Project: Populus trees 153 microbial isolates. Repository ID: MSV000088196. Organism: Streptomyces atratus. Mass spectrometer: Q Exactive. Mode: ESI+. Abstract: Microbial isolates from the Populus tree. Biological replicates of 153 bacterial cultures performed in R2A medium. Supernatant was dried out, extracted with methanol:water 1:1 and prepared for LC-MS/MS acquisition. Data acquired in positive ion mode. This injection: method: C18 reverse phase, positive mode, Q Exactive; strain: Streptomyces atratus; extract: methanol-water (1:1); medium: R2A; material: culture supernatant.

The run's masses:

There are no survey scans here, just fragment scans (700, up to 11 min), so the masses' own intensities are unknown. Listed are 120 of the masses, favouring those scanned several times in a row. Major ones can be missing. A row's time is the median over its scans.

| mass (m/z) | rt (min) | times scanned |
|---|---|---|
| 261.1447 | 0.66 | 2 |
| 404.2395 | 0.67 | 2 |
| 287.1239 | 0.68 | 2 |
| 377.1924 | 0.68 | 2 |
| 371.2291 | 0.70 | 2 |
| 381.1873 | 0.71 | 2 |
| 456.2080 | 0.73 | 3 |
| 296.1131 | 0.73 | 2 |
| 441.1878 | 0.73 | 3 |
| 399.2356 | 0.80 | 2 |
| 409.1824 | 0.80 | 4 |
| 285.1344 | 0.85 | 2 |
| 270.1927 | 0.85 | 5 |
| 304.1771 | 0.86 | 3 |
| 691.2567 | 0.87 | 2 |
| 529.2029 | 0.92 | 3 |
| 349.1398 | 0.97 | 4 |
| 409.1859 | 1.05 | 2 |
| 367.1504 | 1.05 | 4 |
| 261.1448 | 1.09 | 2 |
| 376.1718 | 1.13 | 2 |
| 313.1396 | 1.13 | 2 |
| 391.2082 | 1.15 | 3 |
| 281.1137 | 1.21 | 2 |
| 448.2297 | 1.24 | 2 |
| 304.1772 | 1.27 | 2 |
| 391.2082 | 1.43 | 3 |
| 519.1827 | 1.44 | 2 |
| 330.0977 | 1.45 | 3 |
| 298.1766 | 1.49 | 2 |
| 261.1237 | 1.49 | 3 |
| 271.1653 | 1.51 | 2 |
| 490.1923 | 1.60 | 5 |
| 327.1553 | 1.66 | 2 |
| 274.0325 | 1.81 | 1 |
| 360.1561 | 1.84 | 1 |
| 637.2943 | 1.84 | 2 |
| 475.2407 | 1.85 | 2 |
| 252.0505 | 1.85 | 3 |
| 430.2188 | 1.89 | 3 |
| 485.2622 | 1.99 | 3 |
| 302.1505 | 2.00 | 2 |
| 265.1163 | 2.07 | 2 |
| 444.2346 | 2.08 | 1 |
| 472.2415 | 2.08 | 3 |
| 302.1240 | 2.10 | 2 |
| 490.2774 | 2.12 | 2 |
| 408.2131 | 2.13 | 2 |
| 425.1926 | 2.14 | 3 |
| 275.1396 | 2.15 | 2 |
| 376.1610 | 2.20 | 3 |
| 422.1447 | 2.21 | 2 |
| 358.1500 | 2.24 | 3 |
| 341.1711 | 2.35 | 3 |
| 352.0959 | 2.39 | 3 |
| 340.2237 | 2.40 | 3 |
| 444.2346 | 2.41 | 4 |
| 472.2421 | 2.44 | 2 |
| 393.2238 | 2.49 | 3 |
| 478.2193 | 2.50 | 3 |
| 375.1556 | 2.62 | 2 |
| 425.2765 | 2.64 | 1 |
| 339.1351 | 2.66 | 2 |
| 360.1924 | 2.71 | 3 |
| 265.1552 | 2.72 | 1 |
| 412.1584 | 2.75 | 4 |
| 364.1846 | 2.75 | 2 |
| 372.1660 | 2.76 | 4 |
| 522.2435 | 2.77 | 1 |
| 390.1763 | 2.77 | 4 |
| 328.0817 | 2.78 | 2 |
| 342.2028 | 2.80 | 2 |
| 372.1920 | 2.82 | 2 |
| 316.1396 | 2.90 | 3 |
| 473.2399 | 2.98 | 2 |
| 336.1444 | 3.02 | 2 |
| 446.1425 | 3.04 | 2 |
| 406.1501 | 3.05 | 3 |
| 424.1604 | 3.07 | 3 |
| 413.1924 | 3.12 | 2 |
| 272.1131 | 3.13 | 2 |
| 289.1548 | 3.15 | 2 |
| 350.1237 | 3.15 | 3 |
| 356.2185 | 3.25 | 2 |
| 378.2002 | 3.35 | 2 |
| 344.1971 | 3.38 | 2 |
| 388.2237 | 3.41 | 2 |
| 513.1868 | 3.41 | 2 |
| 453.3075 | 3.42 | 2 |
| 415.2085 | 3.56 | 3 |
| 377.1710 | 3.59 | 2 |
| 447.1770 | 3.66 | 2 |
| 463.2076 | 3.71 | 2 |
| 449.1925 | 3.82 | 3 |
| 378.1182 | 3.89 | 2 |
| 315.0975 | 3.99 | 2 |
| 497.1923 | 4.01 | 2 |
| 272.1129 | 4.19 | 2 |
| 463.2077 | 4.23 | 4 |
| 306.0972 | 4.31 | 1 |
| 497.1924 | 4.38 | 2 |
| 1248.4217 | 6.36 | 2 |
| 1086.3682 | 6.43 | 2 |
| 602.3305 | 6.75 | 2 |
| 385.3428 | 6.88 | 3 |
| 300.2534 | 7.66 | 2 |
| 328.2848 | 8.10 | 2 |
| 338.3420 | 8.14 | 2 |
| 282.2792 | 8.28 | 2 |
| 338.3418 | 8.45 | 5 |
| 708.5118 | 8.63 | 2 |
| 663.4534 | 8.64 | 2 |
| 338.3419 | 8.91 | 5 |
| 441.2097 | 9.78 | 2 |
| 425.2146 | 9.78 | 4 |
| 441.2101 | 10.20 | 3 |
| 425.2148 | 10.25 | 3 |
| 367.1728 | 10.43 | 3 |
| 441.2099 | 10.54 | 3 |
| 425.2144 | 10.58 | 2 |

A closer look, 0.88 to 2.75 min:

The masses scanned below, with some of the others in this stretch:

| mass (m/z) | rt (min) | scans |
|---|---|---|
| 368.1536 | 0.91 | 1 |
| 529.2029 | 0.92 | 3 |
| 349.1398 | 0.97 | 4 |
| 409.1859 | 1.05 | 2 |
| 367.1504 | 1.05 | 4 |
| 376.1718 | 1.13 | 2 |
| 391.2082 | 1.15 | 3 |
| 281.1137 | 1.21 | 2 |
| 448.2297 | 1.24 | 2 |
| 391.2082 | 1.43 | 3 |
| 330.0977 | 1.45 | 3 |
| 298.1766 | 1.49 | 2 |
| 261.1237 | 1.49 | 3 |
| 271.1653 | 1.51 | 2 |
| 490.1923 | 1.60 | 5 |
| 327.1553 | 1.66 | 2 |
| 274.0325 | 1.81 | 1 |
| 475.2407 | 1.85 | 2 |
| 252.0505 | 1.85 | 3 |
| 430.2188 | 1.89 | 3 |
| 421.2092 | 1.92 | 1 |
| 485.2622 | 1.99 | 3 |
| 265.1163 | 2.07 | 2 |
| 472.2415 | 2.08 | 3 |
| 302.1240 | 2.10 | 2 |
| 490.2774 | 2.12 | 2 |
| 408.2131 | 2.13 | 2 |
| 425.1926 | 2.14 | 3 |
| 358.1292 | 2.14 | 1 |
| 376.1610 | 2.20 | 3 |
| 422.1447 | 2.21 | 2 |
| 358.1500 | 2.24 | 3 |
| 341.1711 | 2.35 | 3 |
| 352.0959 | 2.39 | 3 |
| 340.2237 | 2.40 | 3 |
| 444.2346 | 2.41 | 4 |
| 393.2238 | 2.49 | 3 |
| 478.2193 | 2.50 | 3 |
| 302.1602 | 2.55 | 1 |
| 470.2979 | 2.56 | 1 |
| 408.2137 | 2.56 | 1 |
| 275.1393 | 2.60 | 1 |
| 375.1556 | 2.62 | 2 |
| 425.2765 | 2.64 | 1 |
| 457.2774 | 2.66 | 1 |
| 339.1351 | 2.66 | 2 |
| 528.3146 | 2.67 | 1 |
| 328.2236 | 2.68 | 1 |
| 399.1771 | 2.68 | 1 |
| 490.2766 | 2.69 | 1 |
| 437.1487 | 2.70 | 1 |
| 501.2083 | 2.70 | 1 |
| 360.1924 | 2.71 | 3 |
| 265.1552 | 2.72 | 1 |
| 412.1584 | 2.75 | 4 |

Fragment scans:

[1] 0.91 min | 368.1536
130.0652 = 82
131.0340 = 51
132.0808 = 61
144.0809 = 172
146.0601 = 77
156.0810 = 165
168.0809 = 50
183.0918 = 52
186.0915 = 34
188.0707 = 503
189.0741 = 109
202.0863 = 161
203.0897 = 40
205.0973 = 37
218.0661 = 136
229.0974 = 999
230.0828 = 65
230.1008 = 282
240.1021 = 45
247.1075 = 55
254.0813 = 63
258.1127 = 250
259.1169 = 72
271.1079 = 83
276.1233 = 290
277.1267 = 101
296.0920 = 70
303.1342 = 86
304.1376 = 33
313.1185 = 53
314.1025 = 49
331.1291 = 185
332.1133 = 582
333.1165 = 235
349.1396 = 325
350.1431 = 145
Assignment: By mass alone: 156.0810 C11H10N+, 144.0809 C10H10N+, 132.0808 C9H10N+, 131.0340 C5H7O4+, 130.0652 C9H8N+.

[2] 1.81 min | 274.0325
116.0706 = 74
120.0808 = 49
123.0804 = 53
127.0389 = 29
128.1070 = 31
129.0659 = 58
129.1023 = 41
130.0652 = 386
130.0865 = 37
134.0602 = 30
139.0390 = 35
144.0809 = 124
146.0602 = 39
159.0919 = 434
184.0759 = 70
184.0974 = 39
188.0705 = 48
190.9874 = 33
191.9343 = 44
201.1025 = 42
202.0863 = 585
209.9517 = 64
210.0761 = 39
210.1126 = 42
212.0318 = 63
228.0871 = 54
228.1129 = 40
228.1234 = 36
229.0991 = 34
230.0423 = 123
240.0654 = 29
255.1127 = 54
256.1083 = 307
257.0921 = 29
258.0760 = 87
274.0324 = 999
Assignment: Best ion formula, uncertain: C11H9NNaO6+. Another ion of the same compound would help confirm this.

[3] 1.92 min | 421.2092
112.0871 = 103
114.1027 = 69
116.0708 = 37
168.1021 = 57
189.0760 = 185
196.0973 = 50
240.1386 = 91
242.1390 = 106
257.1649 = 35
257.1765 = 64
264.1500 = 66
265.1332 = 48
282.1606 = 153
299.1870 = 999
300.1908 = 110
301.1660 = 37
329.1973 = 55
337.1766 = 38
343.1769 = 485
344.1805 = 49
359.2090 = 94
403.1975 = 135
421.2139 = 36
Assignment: By mass alone: 114.1027 C5H12N3+, 112.0871 C5H10N3+. Tentative formulas, best first: C20H29N4O6+ 0.27.

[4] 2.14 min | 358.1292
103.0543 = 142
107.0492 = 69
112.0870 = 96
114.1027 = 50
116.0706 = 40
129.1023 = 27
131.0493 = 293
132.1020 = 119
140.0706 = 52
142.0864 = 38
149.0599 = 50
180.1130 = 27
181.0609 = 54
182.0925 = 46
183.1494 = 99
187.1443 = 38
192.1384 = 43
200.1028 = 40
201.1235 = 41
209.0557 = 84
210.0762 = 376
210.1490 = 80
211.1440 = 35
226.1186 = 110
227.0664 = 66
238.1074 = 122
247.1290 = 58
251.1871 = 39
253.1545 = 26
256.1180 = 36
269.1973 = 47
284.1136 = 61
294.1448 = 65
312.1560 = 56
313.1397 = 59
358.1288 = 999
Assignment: By mass alone: 142.0864 C7H12NO2+, 140.0706 C7H10NO2+, 132.1020 C6H14NO2+, 129.1023 C6H13N2O+, 116.0706 C5H10NO2+, 114.1027 C5H12N3+, 112.0870 C5H10N3+, 107.0492 C7H7O+, 103.0543 C8H7+.

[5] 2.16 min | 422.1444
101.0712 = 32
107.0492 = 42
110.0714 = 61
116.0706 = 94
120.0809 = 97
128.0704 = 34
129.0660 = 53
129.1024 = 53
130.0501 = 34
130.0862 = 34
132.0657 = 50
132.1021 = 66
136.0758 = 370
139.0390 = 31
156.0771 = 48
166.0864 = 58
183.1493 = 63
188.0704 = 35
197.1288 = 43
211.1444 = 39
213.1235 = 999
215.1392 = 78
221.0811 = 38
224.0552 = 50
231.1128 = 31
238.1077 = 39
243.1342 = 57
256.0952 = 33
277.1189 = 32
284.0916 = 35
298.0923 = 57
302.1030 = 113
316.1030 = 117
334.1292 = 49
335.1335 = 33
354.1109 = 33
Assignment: By mass alone: 136.0758 C8H10NO+, 132.1021 C6H14NO2+, 129.1024 C6H13N2O+, 129.0660 C5H9N2O2+, 116.0706 C5H10NO2+, 110.0714 C5H8N3+. Possible markers: 136.0758 (tyrosine immonium).

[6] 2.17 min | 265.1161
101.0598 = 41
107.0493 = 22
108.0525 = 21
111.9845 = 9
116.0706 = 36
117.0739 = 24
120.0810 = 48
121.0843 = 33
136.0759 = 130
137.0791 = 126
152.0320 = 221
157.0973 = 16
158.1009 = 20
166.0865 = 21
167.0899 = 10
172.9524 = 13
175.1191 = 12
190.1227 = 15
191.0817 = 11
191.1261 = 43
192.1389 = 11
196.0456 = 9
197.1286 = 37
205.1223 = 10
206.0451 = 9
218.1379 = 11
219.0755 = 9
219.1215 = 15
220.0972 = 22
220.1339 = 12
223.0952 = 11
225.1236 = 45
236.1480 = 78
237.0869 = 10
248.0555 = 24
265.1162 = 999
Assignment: Likely formula C11H18N2O4 ([M+Na]+, ion C11H18N2NaO4+). A better scan would help confirm this.
Annotated peaks:
  101.0598 C5H9O2+
  107.0493 C7H7O+
  116.0706 C5H10NO2+
  136.0759 C8H10NO+
  152.0320 C5H7NNaO3+
  157.0973 C7H13N2O2+
  166.0865 C9H12NO2+
  191.0817 C10H11N2O2+
  197.1286 C10H17N2O2+
  223.0952 C10H16NaO4+
  225.1236 C11H17N2O3+
  265.1162 C11H18N2NaO4+ (precursor)

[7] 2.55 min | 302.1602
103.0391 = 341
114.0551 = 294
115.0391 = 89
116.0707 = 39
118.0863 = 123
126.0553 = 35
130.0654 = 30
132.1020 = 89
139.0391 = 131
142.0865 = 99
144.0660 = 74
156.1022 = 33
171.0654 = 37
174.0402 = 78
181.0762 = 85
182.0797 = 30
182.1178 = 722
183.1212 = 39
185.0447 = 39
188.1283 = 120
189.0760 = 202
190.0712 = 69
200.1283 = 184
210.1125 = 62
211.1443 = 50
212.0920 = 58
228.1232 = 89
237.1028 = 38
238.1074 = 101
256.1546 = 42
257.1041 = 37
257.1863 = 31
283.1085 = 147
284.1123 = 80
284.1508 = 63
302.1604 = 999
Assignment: Best ion formula, uncertain: C14H24NO6+.
Annotated peaks:
  103.0391 C4H7O3+
  114.0551 C5H8NO2+
  115.0391 C5H7O3+
  116.0707 C5H10NO2+
  118.0863 C5H12NO2+
  126.0553 C6H8NO2+
  130.0654 C9H8N+
  132.1020 C6H14NO2+
  139.0391 C7H7O3+
  142.0865 C7H12NO2+
  144.0660 C6H10NO3+
  156.1022 C8H14NO2+
  171.0654 C8H11O4+
  174.0402 C6H8NO5+
  182.1178 C10H16NO2+
  185.0447 C8H9O5+
  188.1283 C9H18NO3+
  189.0760 C8H13O5+
  190.0712 C7H12NO5+
  200.1283 C10H18NO3+
  210.1125 C11H16NO3+
  212.0920 C10H14NO4+
  228.1232 C11H18NO4+
  238.1074 C12H16NO4+
  256.1546 C13H22NO4+
  302.1604 C14H24NO6+ (precursor)

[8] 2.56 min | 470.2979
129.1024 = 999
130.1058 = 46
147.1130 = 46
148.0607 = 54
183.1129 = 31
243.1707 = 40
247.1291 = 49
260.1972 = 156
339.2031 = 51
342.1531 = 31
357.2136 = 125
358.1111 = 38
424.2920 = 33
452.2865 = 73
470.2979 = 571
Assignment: Ion formula C22H40N5O6+; adduct and structure open.
Annotated peaks:
  129.1024 C6H13N2O+
  147.1130 C6H15N2O2+
  148.0607 C5H10NO4+
  247.1291 C10H19N2O5+
  260.1972 C12H26N3O3+
  339.2031 C16H27N4O4+
  357.2136 C16H29N4O5+
  452.2865 C22H38N5O5+
  470.2979 C22H40N5O6+ (precursor)

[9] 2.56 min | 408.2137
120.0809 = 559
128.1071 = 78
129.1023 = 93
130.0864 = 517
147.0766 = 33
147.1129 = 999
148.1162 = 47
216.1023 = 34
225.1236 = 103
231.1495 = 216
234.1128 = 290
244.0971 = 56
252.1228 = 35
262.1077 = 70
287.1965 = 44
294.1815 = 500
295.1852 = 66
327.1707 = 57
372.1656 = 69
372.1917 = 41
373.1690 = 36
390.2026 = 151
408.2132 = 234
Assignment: Likely formula C20H29N3O6 ([M+H]+, ion C20H30N3O6+).
Annotated peaks:
  128.1071 C7H14NO+
  129.1023 C6H13N2O+
  130.0864 C6H12NO2+
  147.1129 C6H15N2O2+
  225.1236 C11H17N2O3+
  231.1495 C14H19N2O+
  234.1128 C13H16NO3+
  244.0971 C14H14NO3+
  262.1077 C14H16NO4+
  287.1965 C14H27N2O4+
  294.1815 C15H24N3O3+
  327.1707 C19H23N2O3+
  372.1917 C20H26N3O4+
  390.2026 C20H28N3O5+
  408.2132 C20H30N3O6+ (precursor)

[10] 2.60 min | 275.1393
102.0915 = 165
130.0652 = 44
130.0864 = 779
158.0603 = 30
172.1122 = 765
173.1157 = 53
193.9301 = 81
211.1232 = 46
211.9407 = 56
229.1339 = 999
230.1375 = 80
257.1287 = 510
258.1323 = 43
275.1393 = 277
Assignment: Ion formula C15H19N2O3+; adduct and structure open.
Annotated peaks:
  102.0915 C5H12NO+
  130.0652 C9H8N+
  130.0864 C6H12NO2+
  172.1122 C12H14N+
  211.1232 C14H15N2+
  229.1339 C14H17N2O+
  257.1287 C15H17N2O2+
  275.1393 C15H19N2O3+ (precursor)

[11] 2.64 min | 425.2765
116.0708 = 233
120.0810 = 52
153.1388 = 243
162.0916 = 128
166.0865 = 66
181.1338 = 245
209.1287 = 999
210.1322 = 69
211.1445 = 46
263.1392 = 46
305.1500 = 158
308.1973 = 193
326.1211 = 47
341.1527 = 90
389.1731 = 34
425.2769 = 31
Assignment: Likely formula C21H36N4O5 ([M+H]+, ion C21H37N4O5+).
Annotated peaks:
  116.0708 C5H10NO2+
  153.1388 C9H17N2+
  162.0916 C10H12NO+
  166.0865 C9H12NO2+
  181.1338 C10H17N2O+
  209.1287 C11H17N2O2+
  211.1445 C11H19N2O2+
  263.1392 C14H19N2O3+
  308.1973 C16H26N3O3+
  425.2769 C21H37N4O5+ (precursor)

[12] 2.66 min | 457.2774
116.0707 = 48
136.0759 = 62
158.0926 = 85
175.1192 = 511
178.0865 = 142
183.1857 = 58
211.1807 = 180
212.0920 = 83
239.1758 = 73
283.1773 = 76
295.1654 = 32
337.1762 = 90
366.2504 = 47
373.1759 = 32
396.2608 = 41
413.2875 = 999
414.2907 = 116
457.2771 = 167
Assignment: Losses from the precursor: CO2 to 413.2875. By mass alone: 158.0926 C6H12N3O2+, 136.0759 C8H10NO+. Tentative formulas, best first: C20H37N6O6+ 0.21.

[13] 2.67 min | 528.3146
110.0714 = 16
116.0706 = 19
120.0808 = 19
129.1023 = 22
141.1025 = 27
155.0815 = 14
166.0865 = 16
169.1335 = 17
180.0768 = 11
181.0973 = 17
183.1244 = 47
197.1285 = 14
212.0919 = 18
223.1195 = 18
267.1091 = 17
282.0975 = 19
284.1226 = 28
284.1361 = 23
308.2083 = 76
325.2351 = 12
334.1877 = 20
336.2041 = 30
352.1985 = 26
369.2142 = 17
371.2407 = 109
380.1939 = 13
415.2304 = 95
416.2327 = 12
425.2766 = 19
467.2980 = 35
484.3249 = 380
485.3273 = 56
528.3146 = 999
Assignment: Losses from the precursor: CO2 to 484.3249. By mass alone: 141.1025 C7H13N2O+, 129.1023 C6H13N2O+, 116.0706 C5H10NO2+.

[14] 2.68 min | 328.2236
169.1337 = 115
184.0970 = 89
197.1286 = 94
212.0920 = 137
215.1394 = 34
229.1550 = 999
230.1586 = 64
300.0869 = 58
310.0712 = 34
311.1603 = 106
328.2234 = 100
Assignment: [M+H]+ of C16H29N3O4; a weak lead is CCC(C)C(NC(=O)C1CCCN1C(=O)C(N)C(C)C)C(=O)O or something close to it.
Annotated peaks:
  169.1337 C9H17N2O+
  184.0970 C9H14NO3+
  197.1286 C10H17N2O2+
  212.0920 C10H14NO4+
  229.1550 C11H21N2O3+
  328.2234 C16H30N3O4+ (precursor)

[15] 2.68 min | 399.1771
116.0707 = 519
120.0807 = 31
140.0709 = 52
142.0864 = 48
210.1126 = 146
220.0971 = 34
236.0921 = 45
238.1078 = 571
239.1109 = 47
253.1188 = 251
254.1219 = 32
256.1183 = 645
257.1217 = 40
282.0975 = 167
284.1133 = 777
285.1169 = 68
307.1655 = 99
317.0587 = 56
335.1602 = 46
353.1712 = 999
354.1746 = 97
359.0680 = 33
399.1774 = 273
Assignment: Likely formula C18H26N2O8 ([M+H]+, ion C18H27N2O8+).
Annotated peaks:
  116.0707 C5H10NO2+
  140.0709 C7H10NO2+
  142.0864 C7H12NO2+
  210.1126 C11H16NO3+
  236.0921 C12H14NO4+
  238.1078 C12H16NO4+
  253.1188 C12H17N2O4+
  256.1183 C12H18NO5+
  282.0975 C13H16NO6+
  284.1133 C13H18NO6+
  307.1655 C16H23N2O4+
  335.1602 C17H23N2O5+
  353.1712 C17H25N2O6+
  399.1774 C18H27N2O8+ (precursor)

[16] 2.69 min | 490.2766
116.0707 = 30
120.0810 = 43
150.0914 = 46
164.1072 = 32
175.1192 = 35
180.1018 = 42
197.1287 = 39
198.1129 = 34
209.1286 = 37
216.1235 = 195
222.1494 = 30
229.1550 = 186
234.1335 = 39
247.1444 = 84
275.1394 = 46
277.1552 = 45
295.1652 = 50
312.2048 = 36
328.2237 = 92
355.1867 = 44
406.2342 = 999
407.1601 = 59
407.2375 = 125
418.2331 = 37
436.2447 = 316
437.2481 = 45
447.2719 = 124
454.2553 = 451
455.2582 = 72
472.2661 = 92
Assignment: Best ion formula, uncertain: C22H40N3O9+.
Annotated peaks:
  150.0914 C9H12NO+
  180.1018 C10H14NO2+
  216.1235 C10H18NO4+
  229.1550 C11H21N2O3+
  247.1444 C14H19N2O2+
  295.1652 C15H23N2O4+
  328.2237 C16H30N3O4+
  355.1867 C17H27N2O6+
  406.2342 C21H32N3O5+
  436.2447 C22H34N3O6+
  447.2719 C21H39N2O8+
  454.2553 C22H36N3O7+
  472.2661 C22H38N3O8+

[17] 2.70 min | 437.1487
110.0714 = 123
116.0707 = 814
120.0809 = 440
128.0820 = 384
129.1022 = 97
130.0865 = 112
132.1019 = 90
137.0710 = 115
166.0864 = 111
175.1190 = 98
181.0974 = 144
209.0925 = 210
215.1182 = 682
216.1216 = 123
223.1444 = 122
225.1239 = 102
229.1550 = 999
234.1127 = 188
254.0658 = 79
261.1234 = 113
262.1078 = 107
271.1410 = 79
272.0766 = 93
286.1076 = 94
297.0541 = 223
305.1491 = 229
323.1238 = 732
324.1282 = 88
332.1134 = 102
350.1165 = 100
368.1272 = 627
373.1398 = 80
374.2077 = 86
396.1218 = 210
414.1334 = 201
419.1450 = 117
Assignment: By mass alone: 137.0710 C7H9N2O+, 132.1019 C6H14NO2+, 130.0865 C6H12NO2+, 129.1022 C6H13N2O+, 128.0820 C5H10N3O+, 116.0707 C5H10NO2+, 110.0714 C5H8N3+. Tentative formulas, best first: C19H25N4O6S+ 0.44.

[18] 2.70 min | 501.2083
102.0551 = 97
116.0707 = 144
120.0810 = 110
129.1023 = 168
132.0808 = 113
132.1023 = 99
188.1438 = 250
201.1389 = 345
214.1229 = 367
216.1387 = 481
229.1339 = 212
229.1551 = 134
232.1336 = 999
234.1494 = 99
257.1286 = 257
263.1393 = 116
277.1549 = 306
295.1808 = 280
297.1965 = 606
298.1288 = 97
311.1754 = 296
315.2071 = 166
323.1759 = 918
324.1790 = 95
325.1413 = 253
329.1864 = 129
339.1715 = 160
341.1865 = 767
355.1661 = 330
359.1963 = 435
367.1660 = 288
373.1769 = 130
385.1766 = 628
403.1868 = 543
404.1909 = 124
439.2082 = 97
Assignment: Tentative formulas, best first: C22H33N2O11+ 0.55. Assuming C22H33N2O11+: fragments: 439.2082 C21H31N2O8+, 403.1868 C21H27N2O6+, 385.1766 C21H25N2O5+, 373.1769 C20H25N2O5+, 367.1660 C21H23N2O4+, 359.1963 C20H27N2O4+, 355.1661 C20H23N2O4+, 341.1865 C20H25N2O3+, 339.1715 C20H23N2O3+, 329.1864 C19H25N2O3+, 323.1759 C20H23N2O2+, 315.2071 C19H27N2O2+, 311.1754 C19H23N2O2+, 298.1288 C14H20NO6+, 297.1965 C19H25N2O+, 295.1808 C19H23N2O+, 277.1549 C15H21N2O3+, 263.1393 C14H19N2O3+, 257.1286 C15H17N2O2+, 234.1494 C14H20NO2+, 232.1336 C14H18NO2+, 229.1551 C11H21N2O3+, 229.1339 C14H17N2O+, 216.1387 C14H18NO+, 214.1229 C14H16NO+, 201.1389 C13H17N2+, 188.1438 C13H18N+, 132.1023 C6H14NO2+, 132.0808 C9H10N+, 129.1023 C6H13N2O+, 116.0707 C5H10NO2+, 102.0551 C4H8NO2+.

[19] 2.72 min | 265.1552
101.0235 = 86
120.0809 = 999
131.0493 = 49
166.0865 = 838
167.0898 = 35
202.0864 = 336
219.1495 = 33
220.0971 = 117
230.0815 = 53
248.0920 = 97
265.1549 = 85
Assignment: Likely formula C14H20N2O3 ([M+H]+, ion C14H21N2O3+).
Ranked candidates for C14H20N2O3 [M+H]+:
  Valylphenylalanine, CC(C)C(N)C(=O)NC(Cc1ccccc1)C(=O)O 0.14
  2-(5-aminopentanoylamino)-3-phenylpropanoic acid, NCCCCC(=O)NC(Cc1ccccc1)C(=O)O 0.04
  not listed 0.82
Annotated peaks:
  101.0235 C4H5O3+
  131.0493 C9H7O+
  166.0865 C9H12NO2+
  202.0864 C12H12NO2+
  220.0971 C12H14NO3+
  265.1549 C14H21N2O3+ (precursor)

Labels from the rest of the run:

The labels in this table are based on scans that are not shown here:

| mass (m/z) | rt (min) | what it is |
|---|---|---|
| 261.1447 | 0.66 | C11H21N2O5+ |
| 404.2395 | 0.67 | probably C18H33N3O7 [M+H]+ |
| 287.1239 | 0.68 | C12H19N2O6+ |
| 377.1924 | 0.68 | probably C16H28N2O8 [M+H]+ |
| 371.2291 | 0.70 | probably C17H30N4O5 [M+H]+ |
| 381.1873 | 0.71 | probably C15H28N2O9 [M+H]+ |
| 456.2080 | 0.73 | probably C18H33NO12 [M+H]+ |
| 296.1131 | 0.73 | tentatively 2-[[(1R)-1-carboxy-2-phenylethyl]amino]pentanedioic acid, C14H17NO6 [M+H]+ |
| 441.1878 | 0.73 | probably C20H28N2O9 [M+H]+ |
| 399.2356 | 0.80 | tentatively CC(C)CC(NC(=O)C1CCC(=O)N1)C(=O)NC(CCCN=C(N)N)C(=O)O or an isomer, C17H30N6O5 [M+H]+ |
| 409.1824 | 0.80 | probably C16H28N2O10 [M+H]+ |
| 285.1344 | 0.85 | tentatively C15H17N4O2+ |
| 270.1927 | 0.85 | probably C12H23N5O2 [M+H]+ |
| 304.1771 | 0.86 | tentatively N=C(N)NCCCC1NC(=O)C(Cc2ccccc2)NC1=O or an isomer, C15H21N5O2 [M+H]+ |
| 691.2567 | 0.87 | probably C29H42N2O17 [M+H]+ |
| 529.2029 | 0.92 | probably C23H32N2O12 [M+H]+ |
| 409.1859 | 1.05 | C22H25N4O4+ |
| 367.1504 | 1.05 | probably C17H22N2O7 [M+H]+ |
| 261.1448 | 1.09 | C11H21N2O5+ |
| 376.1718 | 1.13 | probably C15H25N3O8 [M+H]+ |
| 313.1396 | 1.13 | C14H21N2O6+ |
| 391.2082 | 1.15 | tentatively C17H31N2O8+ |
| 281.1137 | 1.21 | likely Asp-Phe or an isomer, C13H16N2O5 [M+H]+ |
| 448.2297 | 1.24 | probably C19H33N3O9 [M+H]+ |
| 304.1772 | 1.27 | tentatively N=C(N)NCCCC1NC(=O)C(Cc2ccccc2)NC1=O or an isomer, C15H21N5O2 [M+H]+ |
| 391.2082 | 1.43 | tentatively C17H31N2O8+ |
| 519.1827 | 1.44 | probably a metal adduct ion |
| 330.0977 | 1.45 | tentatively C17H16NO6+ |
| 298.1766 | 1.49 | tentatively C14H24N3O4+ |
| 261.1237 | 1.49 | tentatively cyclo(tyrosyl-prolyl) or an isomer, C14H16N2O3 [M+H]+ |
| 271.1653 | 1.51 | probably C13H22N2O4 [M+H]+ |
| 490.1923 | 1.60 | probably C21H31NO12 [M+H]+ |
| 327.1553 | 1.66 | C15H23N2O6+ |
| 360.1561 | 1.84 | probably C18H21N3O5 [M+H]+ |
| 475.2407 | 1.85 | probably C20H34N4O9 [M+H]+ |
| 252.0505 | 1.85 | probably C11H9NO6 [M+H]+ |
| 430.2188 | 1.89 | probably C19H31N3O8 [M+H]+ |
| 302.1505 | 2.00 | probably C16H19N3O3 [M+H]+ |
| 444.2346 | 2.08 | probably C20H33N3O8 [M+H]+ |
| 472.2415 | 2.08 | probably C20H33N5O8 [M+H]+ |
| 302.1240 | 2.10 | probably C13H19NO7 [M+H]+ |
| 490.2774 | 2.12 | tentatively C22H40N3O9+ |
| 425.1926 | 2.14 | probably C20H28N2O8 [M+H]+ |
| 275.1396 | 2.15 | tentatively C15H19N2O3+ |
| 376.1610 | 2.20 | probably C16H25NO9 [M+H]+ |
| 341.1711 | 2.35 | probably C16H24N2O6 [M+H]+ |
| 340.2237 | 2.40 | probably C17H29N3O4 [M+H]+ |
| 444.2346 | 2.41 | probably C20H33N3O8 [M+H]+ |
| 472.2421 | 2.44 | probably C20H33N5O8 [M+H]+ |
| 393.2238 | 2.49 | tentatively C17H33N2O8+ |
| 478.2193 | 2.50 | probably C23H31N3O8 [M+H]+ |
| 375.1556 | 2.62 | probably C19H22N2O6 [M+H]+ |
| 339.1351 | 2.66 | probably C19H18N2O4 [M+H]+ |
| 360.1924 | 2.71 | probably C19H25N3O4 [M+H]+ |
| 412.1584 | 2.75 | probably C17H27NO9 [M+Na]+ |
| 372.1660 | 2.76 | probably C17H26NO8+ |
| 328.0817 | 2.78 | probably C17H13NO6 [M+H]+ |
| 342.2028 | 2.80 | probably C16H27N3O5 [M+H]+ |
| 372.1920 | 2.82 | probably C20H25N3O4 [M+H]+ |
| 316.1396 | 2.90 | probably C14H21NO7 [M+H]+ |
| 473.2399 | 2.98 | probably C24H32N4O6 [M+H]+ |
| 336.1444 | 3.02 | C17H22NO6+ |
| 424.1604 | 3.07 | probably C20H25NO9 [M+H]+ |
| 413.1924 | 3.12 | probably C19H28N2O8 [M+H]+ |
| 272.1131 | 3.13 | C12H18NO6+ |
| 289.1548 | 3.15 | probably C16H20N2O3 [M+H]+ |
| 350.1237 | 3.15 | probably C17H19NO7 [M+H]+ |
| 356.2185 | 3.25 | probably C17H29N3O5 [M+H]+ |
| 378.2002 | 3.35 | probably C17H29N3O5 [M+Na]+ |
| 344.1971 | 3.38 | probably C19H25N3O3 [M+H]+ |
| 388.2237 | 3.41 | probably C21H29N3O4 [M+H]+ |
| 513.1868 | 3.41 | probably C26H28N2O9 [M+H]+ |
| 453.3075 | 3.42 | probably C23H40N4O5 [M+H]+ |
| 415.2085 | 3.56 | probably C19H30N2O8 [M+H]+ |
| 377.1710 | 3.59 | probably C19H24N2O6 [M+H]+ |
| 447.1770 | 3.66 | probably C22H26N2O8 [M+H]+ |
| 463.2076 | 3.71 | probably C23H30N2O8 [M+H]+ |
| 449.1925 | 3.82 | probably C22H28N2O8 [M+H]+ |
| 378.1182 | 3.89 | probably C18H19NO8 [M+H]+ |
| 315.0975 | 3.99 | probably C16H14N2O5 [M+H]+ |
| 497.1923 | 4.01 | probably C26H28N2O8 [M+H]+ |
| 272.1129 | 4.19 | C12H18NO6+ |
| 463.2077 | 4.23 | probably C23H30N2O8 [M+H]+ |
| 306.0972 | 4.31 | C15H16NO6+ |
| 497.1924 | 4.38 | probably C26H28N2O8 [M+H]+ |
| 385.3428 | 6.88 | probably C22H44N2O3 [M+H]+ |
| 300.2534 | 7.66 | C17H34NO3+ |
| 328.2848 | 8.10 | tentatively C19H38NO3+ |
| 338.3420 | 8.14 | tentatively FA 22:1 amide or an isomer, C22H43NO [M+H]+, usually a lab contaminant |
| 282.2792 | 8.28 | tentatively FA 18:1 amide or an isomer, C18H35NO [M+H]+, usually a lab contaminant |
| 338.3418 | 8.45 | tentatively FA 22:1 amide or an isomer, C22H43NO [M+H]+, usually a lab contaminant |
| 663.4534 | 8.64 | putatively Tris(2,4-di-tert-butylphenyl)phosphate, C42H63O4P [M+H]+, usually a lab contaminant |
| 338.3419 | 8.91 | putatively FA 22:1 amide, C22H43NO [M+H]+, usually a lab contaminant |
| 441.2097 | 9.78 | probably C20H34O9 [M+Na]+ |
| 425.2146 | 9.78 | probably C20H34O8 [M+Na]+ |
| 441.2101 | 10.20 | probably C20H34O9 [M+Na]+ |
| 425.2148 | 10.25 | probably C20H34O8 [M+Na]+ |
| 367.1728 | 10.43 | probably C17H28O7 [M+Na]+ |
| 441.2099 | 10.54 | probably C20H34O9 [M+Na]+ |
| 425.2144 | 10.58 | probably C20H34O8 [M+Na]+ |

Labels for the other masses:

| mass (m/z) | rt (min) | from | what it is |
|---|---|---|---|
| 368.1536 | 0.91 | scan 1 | not assigned |
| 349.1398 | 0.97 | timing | probably [M+H-H2O]+ of the molecule that gives 367.1504 (C17H22N2O7) |
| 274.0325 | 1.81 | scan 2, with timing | probably [M+Na]+ of the molecule that gives 252.0505 (C11H9NO6) |
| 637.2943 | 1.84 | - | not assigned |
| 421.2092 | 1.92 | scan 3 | not assigned |
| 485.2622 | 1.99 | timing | probably [2M+H]+ of the molecule that gives 265.1163 (C11H18N2O4) |
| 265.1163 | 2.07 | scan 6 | probably C11H18N2O4 [M+Na]+ |
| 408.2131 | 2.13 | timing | probably [M+H-2H2O]+ of the molecule that gives 444.2346 (C20H33N3O8) |
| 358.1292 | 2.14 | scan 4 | not assigned |
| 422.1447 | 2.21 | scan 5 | not assigned |
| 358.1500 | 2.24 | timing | probably [M+H-H2O]+ of the molecule that gives 376.1610 (C16H25NO9) |
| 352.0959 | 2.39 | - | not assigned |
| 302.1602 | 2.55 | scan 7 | tentatively C14H24NO6+ |
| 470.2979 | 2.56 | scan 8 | C22H40N5O6+ |
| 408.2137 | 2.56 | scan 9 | probably C20H29N3O6 [M+H]+ |
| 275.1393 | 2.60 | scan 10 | C15H19N2O3+ |
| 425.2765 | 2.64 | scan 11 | probably C21H36N4O5 [M+H]+ |
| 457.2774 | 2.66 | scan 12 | not assigned |
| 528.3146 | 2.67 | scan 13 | not assigned |
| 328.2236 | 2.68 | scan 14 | tentatively CCC(C)C(NC(=O)C1CCCN1C(=O)C(N)C(C)C)C(=O)O or an isomer, C16H29N3O4 [M+H]+ |
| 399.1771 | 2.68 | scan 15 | probably C18H26N2O8 [M+H]+ |
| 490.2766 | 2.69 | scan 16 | tentatively C22H40N3O9+ |
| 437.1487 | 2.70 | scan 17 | not assigned |
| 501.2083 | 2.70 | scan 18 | not assigned |
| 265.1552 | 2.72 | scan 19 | probably C14H20N2O3 [M+H]+ |
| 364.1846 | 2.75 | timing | probably [M+Na]+ of the molecule that gives 342.2028 (C16H27N3O5) |
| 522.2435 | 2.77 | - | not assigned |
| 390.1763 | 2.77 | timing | probably [M+H]+ of the molecule that gives 412.1584 (C17H27NO9) |
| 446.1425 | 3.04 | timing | probably [M+Na]+ of the molecule that gives 424.1604 (C20H25NO9) |
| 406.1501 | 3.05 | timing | probably [M+H-H2O]+ of the molecule that gives 424.1604 (C20H25NO9) |
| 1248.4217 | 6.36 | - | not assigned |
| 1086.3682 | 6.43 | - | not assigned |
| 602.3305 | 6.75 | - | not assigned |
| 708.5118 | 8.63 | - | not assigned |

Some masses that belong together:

- At 1.05 min, 2 masses probably come from one molecule, C17H22N2O7: 367.1504 [M+H]+ and 349.1398 [M+H-H2O]+.
- At 1.85 min, 2 masses probably come from one molecule, C11H9NO6: 252.0505 [M+H]+ and 274.0325 [M+Na]+.
- At 2.07 min, 2 masses probably come from one molecule, C11H18N2O4: 265.1163 [M+Na]+ and 485.2622 [2M+H]+.
- At 2.08 min, 2 masses probably come from one molecule, C20H33N3O8: 444.2346 [M+H]+ and 408.2131 [M+H-2H2O]+.
- At 2.20 min, 2 masses probably come from one molecule, C16H25NO9: 376.1610 [M+H]+ and 358.1500 [M+H-H2O]+.
- At 2.75 min, 2 masses probably come from one molecule, C17H27NO9: 412.1584 [M+Na]+ and 390.1763 [M+H]+.
- At 2.80 min, 2 masses probably come from one molecule, C16H27N3O5: 342.2028 [M+H]+ and 364.1846 [M+Na]+.
- At 3.07 min, 3 masses probably come from one molecule, C20H25NO9: 424.1604 [M+H]+, 446.1425 [M+Na]+ and 406.1501 [M+H-H2O]+.